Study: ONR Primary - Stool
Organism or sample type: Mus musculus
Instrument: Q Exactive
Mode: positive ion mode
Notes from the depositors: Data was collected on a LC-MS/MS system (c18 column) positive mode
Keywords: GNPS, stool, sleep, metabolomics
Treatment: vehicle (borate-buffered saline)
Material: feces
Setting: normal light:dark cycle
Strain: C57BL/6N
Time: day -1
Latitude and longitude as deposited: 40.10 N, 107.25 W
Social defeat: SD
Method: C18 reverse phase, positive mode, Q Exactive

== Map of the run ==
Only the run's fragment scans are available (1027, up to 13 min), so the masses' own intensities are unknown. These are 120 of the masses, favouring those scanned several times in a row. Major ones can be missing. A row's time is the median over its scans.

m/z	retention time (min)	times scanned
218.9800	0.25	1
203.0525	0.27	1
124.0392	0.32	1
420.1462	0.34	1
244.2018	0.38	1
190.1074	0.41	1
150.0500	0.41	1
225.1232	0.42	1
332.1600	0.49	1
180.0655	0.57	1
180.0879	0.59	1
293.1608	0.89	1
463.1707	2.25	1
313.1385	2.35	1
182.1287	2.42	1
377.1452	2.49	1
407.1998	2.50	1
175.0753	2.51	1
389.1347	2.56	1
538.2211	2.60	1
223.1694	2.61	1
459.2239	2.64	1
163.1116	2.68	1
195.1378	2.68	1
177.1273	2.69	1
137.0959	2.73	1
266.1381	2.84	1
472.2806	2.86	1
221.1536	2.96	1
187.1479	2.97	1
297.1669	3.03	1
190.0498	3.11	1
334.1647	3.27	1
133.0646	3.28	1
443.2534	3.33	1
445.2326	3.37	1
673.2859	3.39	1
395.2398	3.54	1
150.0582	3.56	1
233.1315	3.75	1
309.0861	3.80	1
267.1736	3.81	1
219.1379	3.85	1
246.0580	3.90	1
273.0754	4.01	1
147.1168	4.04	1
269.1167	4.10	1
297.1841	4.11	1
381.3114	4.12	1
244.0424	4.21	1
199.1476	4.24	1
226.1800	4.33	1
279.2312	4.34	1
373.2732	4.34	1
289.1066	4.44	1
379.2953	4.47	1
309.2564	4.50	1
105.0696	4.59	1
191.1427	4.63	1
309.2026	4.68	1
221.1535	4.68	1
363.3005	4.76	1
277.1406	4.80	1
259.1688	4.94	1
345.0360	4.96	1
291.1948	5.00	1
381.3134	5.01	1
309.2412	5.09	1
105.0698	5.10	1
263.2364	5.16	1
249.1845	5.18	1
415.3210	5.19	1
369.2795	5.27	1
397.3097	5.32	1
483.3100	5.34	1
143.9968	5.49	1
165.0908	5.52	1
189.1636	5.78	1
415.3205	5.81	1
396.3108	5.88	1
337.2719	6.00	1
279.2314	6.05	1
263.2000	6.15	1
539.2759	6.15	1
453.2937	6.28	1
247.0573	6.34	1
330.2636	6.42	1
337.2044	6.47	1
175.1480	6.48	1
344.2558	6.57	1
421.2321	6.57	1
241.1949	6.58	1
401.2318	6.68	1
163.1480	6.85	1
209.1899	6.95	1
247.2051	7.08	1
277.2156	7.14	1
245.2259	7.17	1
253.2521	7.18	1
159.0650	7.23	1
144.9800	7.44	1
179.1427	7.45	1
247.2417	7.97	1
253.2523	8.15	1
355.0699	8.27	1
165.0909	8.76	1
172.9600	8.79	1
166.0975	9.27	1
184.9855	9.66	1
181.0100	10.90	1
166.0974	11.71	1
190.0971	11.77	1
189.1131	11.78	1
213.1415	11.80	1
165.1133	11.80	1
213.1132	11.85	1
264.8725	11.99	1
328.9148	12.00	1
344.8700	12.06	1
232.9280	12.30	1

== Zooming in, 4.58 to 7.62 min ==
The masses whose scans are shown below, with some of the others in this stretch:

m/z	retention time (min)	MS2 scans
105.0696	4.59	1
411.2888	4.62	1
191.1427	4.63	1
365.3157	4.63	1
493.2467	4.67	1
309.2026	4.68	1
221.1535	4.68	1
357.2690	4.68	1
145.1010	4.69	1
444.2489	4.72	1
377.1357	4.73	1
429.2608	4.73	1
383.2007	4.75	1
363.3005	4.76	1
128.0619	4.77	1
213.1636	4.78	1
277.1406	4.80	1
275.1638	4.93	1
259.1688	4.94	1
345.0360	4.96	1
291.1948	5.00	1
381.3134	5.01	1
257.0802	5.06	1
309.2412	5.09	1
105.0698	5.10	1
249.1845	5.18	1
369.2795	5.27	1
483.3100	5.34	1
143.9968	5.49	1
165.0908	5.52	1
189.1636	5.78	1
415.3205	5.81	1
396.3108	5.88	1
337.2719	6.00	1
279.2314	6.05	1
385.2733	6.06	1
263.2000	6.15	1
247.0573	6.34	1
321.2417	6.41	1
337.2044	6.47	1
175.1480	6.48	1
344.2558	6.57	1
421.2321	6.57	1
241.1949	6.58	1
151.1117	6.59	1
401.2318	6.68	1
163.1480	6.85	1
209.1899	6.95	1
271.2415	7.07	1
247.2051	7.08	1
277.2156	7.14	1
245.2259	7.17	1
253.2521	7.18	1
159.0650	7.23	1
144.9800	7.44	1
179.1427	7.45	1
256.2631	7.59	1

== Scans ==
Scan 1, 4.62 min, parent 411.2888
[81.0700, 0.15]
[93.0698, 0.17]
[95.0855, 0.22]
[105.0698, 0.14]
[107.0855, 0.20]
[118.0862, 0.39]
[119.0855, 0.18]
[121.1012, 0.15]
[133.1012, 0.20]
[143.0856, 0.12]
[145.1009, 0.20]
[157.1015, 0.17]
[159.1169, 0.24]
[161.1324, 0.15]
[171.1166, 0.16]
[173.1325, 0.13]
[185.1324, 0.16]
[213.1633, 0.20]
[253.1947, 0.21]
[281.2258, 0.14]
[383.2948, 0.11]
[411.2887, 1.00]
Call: Composition C27H39O3+; not identified further. Estimated probability 0.95.
Fragment ions:
  81.0700 C6H9+
  93.0698 C7H9+
  95.0855 C7H11+
  105.0698 C8H9+
  107.0855 C8H11+
  119.0855 C9H11+
  121.1012 C9H13+
  133.1012 C10H13+
  143.0856 C11H11+
  145.1009 C11H13+
  157.1015 C12H13+
  159.1169 C12H15+
  161.1324 C12H17+
  171.1166 C13H15+
  173.1325 C13H17+
  185.1324 C14H17+
  213.1633 C16H21+
  253.1947 C19H25+
  281.2258 C21H29+
  383.2948 C26H39O2+
  411.2887 precursor

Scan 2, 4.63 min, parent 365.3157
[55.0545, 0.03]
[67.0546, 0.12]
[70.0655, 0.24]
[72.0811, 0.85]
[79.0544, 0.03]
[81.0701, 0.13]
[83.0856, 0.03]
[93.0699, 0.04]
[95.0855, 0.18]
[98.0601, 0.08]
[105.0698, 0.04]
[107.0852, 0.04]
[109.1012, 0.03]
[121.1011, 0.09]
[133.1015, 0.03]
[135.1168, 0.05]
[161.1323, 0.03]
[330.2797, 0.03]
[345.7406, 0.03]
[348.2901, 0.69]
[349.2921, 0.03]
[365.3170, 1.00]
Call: A weak lead: FA 18:3;O amide of putrescine, C22H40N2O2, [M+H]+. Estimated probability 0.85.
Fragment ions:
  67.0546 C5H7+
  70.0655 C4H8N+
  72.0811 C4H10N+
  81.0701 C6H9+
  93.0699 C7H9+
  95.0855 C7H11+
  98.0601 C5H8NO+
  105.0698 C8H9+
  107.0852 C8H11+
  109.1012 C8H13+
  121.1011 C9H13+
  135.1168 C10H15+
  348.2901 C22H38NO2+
  365.3170 precursor

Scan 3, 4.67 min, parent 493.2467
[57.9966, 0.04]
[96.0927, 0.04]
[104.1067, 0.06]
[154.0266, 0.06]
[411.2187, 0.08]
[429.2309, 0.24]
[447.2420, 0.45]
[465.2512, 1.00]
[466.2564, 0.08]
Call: Mass differences fit CO to 465.2512, CH2O2 to 447.2420, CH2O2 + H2O to 429.2309. By mass alone: 104.1067 C5H14NO+. Candidate ion formulas, none certain: C24H37N4O5S+, score 0.09. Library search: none.

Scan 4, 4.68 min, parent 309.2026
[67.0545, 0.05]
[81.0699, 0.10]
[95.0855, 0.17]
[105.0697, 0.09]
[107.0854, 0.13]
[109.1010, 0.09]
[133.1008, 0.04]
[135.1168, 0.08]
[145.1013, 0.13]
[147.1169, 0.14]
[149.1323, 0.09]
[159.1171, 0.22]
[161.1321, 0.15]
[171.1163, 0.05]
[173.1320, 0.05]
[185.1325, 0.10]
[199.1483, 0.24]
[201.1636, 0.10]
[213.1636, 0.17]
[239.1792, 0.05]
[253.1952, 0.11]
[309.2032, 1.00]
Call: Best ion formula, uncertain: C16H30NaO4+. Estimated probability 0.76.
Fragment ions:
  67.0545 C5H7+
  81.0699 C6H9+
  95.0855 C7H11+
  105.0697 C8H9+
  107.0854 C8H11+
  109.1010 C8H13+
  133.1008 C10H13+
  135.1168 C10H15+
  145.1013 C11H13+
  147.1169 C11H15+
  149.1323 C11H17+
  159.1171 C12H15+
  161.1321 C12H17+
  171.1163 C13H15+
  173.1320 C13H17+
  185.1325 C14H17+
  199.1483 C15H19+
  201.1636 C15H21+
  213.1636 C16H21+
  309.2032 precursor

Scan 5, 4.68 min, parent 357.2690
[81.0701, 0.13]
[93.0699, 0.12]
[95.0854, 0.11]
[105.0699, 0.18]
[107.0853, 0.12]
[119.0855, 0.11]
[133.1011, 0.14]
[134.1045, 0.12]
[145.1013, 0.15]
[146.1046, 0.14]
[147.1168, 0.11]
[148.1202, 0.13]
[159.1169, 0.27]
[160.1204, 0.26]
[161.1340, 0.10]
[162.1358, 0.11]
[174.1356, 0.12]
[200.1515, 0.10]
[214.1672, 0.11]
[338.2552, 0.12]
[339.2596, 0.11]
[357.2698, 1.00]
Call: Mass differences fit H2O to 339.2596. By mass alone: 147.1168 C11H15+, 145.1013 C11H13+, 133.1011 C10H13+, 119.0855 C9H11+, 107.0853 C8H11+, 105.0699 C8H9+, 95.0854 C7H11+, 93.0699 C7H9+, 81.0701 C6H9+. No formula scored well. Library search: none.

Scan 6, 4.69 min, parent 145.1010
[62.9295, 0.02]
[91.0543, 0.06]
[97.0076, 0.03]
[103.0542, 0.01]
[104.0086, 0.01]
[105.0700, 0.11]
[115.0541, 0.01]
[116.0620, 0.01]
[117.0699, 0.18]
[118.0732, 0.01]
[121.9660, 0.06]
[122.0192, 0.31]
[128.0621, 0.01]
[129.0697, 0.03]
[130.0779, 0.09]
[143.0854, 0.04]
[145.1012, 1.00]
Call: Composition C11H13+; not identified further. Estimated probability 1.00.
Fragment ions:
  91.0543 C7H7+
  105.0700 C8H9+
  117.0699 C9H9+
  129.0697 C10H9+
  130.0779 C10H10+•
  145.1012 precursor
Ranked candidates for C11H14O [M+H-H2O]+:
  4-methyl-1,2,3,4-tetrahydronaphthalen-1-ol, CC1CCC(O)c2ccccc21: 0.04
  1-methyl-3,4-dihydro-2H-naphthalen-1-ol, CC1(O)CCCc2ccccc21: 0.04
  2,2-dimethyl-1,3-dihydroinden-1-ol, CC1(C)Cc2ccccc2C1O: 0.03
  something else: 0.89

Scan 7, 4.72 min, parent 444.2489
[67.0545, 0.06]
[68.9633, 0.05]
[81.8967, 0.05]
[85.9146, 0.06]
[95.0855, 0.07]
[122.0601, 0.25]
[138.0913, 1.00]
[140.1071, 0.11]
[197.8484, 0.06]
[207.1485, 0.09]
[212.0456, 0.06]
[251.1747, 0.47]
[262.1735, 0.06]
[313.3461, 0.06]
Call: Candidate ion formulas, none certain: C24H34N3O5+, score 0.70. Top candidate: [M+H]+ of C24H33N3O5. Assuming C24H34N3O5+: assigned ions: 251.1747 C14H23N2O2+, 212.0456 C11H6N3O2+, 207.1485 C12H19N2O+, 140.1071 C8H14NO+, 138.0913 C8H12NO+, 122.0601 C7H8NO+, 95.0855 C7H11+, 67.0545 C5H7+. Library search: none.

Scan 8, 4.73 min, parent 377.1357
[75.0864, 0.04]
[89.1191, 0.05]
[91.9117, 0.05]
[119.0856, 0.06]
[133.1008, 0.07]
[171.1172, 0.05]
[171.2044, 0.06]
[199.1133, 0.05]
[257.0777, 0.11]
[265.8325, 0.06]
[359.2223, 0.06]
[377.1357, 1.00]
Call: C21H22NaO5+; most likely C21H22O5 as [M+Na]+. No structure assigned.

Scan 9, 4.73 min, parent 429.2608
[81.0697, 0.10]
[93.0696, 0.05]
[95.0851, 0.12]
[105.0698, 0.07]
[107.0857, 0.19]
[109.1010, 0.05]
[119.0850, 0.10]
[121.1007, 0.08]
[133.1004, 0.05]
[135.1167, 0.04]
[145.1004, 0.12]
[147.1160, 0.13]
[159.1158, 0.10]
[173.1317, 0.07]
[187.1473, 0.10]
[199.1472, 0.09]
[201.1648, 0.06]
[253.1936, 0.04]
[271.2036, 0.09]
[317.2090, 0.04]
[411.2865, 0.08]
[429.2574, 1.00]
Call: By mass alone: 135.1167 C10H15+, 121.1007 C9H13+, 119.0850 C9H11+, 109.1010 C8H13+, 107.0857 C8H11+, 105.0698 C8H9+, 95.0851 C7H11+, 93.0696 C7H9+, 81.0697 C6H9+. No formula scored well. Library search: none.

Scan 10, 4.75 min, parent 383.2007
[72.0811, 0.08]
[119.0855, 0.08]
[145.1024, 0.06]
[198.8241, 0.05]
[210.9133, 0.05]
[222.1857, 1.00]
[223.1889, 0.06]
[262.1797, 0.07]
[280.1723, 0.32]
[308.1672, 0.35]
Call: By mass alone: 119.0855 C9H11+, 72.0811 C4H10N+. No formula scored well. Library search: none.

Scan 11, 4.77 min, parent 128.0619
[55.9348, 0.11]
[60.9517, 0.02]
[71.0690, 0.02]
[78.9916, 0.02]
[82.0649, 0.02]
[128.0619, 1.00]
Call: Likely inorganic or metal-containing ion. This scan alone may not settle the call. Estimated probability 0.78.

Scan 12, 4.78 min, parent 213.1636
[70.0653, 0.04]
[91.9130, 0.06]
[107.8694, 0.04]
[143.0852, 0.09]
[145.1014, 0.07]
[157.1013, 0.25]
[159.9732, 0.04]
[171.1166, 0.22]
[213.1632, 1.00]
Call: Mass differences fit C3H6 to 171.1166, C4H8 to 157.1013, C5H8 to 145.1014. By mass alone: 171.1166 C13H15+, 157.1013 C12H13+, 145.1014 C11H13+, 143.0852 C11H11+. No formula scored well. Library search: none.

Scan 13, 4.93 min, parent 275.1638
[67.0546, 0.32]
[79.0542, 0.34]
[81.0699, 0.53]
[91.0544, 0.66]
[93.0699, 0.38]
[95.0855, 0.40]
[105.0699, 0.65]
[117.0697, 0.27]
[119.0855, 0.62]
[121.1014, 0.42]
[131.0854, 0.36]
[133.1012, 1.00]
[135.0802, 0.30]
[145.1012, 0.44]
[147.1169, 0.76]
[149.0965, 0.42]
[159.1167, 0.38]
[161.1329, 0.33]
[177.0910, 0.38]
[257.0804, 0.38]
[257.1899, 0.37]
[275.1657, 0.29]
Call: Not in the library, but it fragments like 8a-methyl-3,5-dimethylidene-dodecahydronaphtho[2,3-b]furan-2-one (C=C1C(=O)OC2CC3(C)CCCC(=C)C3CC12) offset by +42.0106 = +C2H2O. So [M+H]+ of C17H22O3. Treat the relationship as a lead only.
Fragment ions:
  67.0546 C5H7+
  79.0542 C6H7+
  81.0699 C6H9+
  91.0544 C7H7+
  93.0699 C7H9+
  95.0855 C7H11+
  105.0699 C8H9+
  117.0697 C9H9+
  119.0855 C9H11+
  121.1014 C9H13+
  131.0854 C10H11+
  133.1012 C10H13+
  135.0802 C9H11O+
  145.1012 C11H13+
  147.1169 C11H15+
  149.0965 C10H13O+
  159.1167 C12H15+
  161.1329 C12H17+
  177.0910 C11H13O2+
  275.1657 precursor

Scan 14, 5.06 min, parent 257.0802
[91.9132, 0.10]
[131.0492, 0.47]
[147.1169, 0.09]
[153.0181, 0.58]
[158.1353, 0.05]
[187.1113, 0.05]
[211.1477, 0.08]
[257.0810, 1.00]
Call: C15H13O4+; most likely C15H12O4 as [M+H]+. No structure assigned. Estimated probability 0.92.
Fragment ions:
  131.0492 C9H7O+
  153.0181 C7H5O4+
  257.0810 precursor
Ranked candidates for C15H12O4 [M+H]+:
  O=C1CC(=C2C=CCC=C2)Oc2cc(O)cc(O)c21 (in silico): 0.10
  Pinocembrin chalcone, O=C(C=Cc1ccccc1)c1c(O)cc(O)cc1O: 0.07
  something else: 0.83

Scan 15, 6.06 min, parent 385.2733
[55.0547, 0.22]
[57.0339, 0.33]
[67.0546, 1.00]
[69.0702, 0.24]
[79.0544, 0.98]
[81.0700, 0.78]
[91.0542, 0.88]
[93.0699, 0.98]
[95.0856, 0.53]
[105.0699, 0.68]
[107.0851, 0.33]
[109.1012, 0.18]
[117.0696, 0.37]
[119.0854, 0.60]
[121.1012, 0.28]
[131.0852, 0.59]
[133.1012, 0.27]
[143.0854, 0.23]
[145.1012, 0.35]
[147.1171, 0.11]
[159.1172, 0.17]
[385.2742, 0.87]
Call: Composition C25H37O3+; not identified further. Estimated probability 0.99.
Fragment ions:
  55.0547 C4H7+
  57.0339 C3H5O+
  67.0546 C5H7+
  69.0702 C5H9+
  79.0544 C6H7+
  81.0700 C6H9+
  91.0542 C7H7+
  93.0699 C7H9+
  95.0856 C7H11+
  105.0699 C8H9+
  107.0851 C8H11+
  109.1012 C8H13+
  117.0696 C9H9+
  119.0854 C9H11+
  121.1012 C9H13+
  131.0852 C10H11+
  133.1012 C10H13+
  143.0854 C11H11+
  145.1012 C11H13+
  147.1171 C11H15+
  159.1172 C12H15+
  385.2742 precursor

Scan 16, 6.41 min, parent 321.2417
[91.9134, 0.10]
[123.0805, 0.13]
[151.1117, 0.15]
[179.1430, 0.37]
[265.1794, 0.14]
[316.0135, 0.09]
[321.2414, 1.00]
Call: Composition C20H33O3+; not identified further. Estimated probability 0.99.
Fragment ions:
  123.0805 C8H11O+
  151.1117 C10H15O+
  179.1430 C12H19O+
  265.1794 C16H25O3+
  321.2414 precursor

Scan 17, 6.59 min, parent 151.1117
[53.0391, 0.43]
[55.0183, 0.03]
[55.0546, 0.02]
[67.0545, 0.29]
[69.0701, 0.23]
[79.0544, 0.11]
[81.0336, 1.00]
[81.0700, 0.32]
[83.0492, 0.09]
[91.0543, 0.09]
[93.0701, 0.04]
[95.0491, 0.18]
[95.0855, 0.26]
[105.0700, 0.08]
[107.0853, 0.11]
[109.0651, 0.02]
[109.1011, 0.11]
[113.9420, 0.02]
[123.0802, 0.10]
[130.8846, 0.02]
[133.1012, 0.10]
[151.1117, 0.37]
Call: Composition C10H15O+; not identified further. Estimated probability 1.00.
Fragment ions:
  53.0391 C4H5+
  67.0545 C5H7+
  69.0701 C5H9+
  79.0544 C6H7+
  81.0336 C5H5O+
  81.0700 C6H9+
  83.0492 C5H7O+
  91.0543 C7H7+
  95.0491 C6H7O+
  95.0855 C7H11+
  105.0700 C8H9+
  107.0853 C8H11+
  109.1011 C8H13+
  123.0802 C8H11O+
  133.1012 C10H13+
  151.1117 precursor

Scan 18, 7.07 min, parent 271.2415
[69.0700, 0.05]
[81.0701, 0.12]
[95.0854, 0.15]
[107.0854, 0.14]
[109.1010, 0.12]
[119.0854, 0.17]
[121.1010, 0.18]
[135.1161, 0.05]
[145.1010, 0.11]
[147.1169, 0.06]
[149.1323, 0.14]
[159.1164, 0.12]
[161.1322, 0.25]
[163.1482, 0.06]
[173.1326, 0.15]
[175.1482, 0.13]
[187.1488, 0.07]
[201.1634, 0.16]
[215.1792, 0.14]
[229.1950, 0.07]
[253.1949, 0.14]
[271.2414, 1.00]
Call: Composition C20H31+; not identified further. Estimated probability 1.00.
Fragment ions:
  69.0700 C5H9+
  81.0701 C6H9+
  95.0854 C7H11+
  107.0854 C8H11+
  109.1010 C8H13+
  119.0854 C9H11+
  121.1010 C9H13+
  135.1161 C10H15+
  145.1010 C11H13+
  147.1169 C11H15+
  149.1323 C11H17+
  159.1164 C12H15+
  161.1322 C12H17+
  163.1482 C12H19+
  173.1326 C13H17+
  175.1482 C13H19+
  187.1488 C14H19+
  201.1634 C15H21+
  215.1792 C16H23+
  229.1950 C17H25+
  271.2414 precursor

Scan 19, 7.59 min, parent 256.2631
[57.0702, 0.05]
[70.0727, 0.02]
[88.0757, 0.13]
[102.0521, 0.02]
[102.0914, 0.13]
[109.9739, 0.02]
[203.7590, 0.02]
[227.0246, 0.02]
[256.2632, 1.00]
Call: C16H34NO+; most likely C16H33NO as [M+H]+. No structure assigned. Estimated probability 0.95.
Fragment ions:
  57.0702 C4H9+
  88.0757 C4H10NO+
  102.0914 C5H12NO+
  256.2632 precursor
Ranked candidates for C16H33NO [M+H]+:
  Palmitamide, CCCCCCCCCCCCCCCC(N)=O: 0.43
  4-Dodecylmorpholine, CCCCCCCCCCCCN1CCOCC1: 0.04
  something else: 0.53

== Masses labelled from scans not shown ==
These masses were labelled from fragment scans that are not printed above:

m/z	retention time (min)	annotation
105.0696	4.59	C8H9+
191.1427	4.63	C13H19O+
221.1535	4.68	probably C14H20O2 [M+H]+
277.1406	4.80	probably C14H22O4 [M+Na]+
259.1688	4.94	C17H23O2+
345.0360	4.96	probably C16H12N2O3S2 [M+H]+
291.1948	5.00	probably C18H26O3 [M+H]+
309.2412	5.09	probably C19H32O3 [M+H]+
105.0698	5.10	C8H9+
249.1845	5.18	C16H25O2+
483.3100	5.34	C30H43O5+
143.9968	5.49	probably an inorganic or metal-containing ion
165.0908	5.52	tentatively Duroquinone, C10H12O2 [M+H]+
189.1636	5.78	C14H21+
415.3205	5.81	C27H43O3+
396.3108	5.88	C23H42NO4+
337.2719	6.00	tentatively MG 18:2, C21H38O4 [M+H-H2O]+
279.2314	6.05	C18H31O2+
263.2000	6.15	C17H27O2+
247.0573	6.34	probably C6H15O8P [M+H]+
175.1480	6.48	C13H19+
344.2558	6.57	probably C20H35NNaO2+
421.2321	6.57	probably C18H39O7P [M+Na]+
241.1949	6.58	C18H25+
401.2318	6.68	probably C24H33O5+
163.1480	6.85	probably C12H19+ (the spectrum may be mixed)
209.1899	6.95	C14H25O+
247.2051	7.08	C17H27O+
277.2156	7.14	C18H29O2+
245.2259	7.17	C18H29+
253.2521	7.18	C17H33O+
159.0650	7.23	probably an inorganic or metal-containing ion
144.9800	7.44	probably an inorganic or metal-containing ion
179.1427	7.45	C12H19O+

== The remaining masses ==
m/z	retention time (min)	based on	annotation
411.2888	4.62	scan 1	C27H39O3+
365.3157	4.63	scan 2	tentatively FA 18:3;O amide of putrescine, C22H40N2O2 [M+H]+
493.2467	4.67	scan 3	unlabelled
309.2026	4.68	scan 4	tentatively C16H30NaO4+
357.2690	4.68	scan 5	unlabelled
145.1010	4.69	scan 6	C11H13+
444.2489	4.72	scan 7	unlabelled
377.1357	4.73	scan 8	probably C21H22O5 [M+Na]+
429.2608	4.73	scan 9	unlabelled
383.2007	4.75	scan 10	unlabelled
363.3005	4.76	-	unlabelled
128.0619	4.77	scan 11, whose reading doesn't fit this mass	unlabelled
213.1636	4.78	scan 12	unlabelled
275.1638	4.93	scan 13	probably C17H22O3 [M+H]+
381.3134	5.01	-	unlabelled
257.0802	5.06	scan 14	probably C15H12O4 [M+H]+
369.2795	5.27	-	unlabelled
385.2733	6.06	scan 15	C25H37O3+
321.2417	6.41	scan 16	C20H33O3+
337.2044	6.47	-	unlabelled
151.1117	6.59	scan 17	C10H15O+
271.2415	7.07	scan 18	C20H31+
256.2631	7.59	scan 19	probably C16H33NO [M+H]+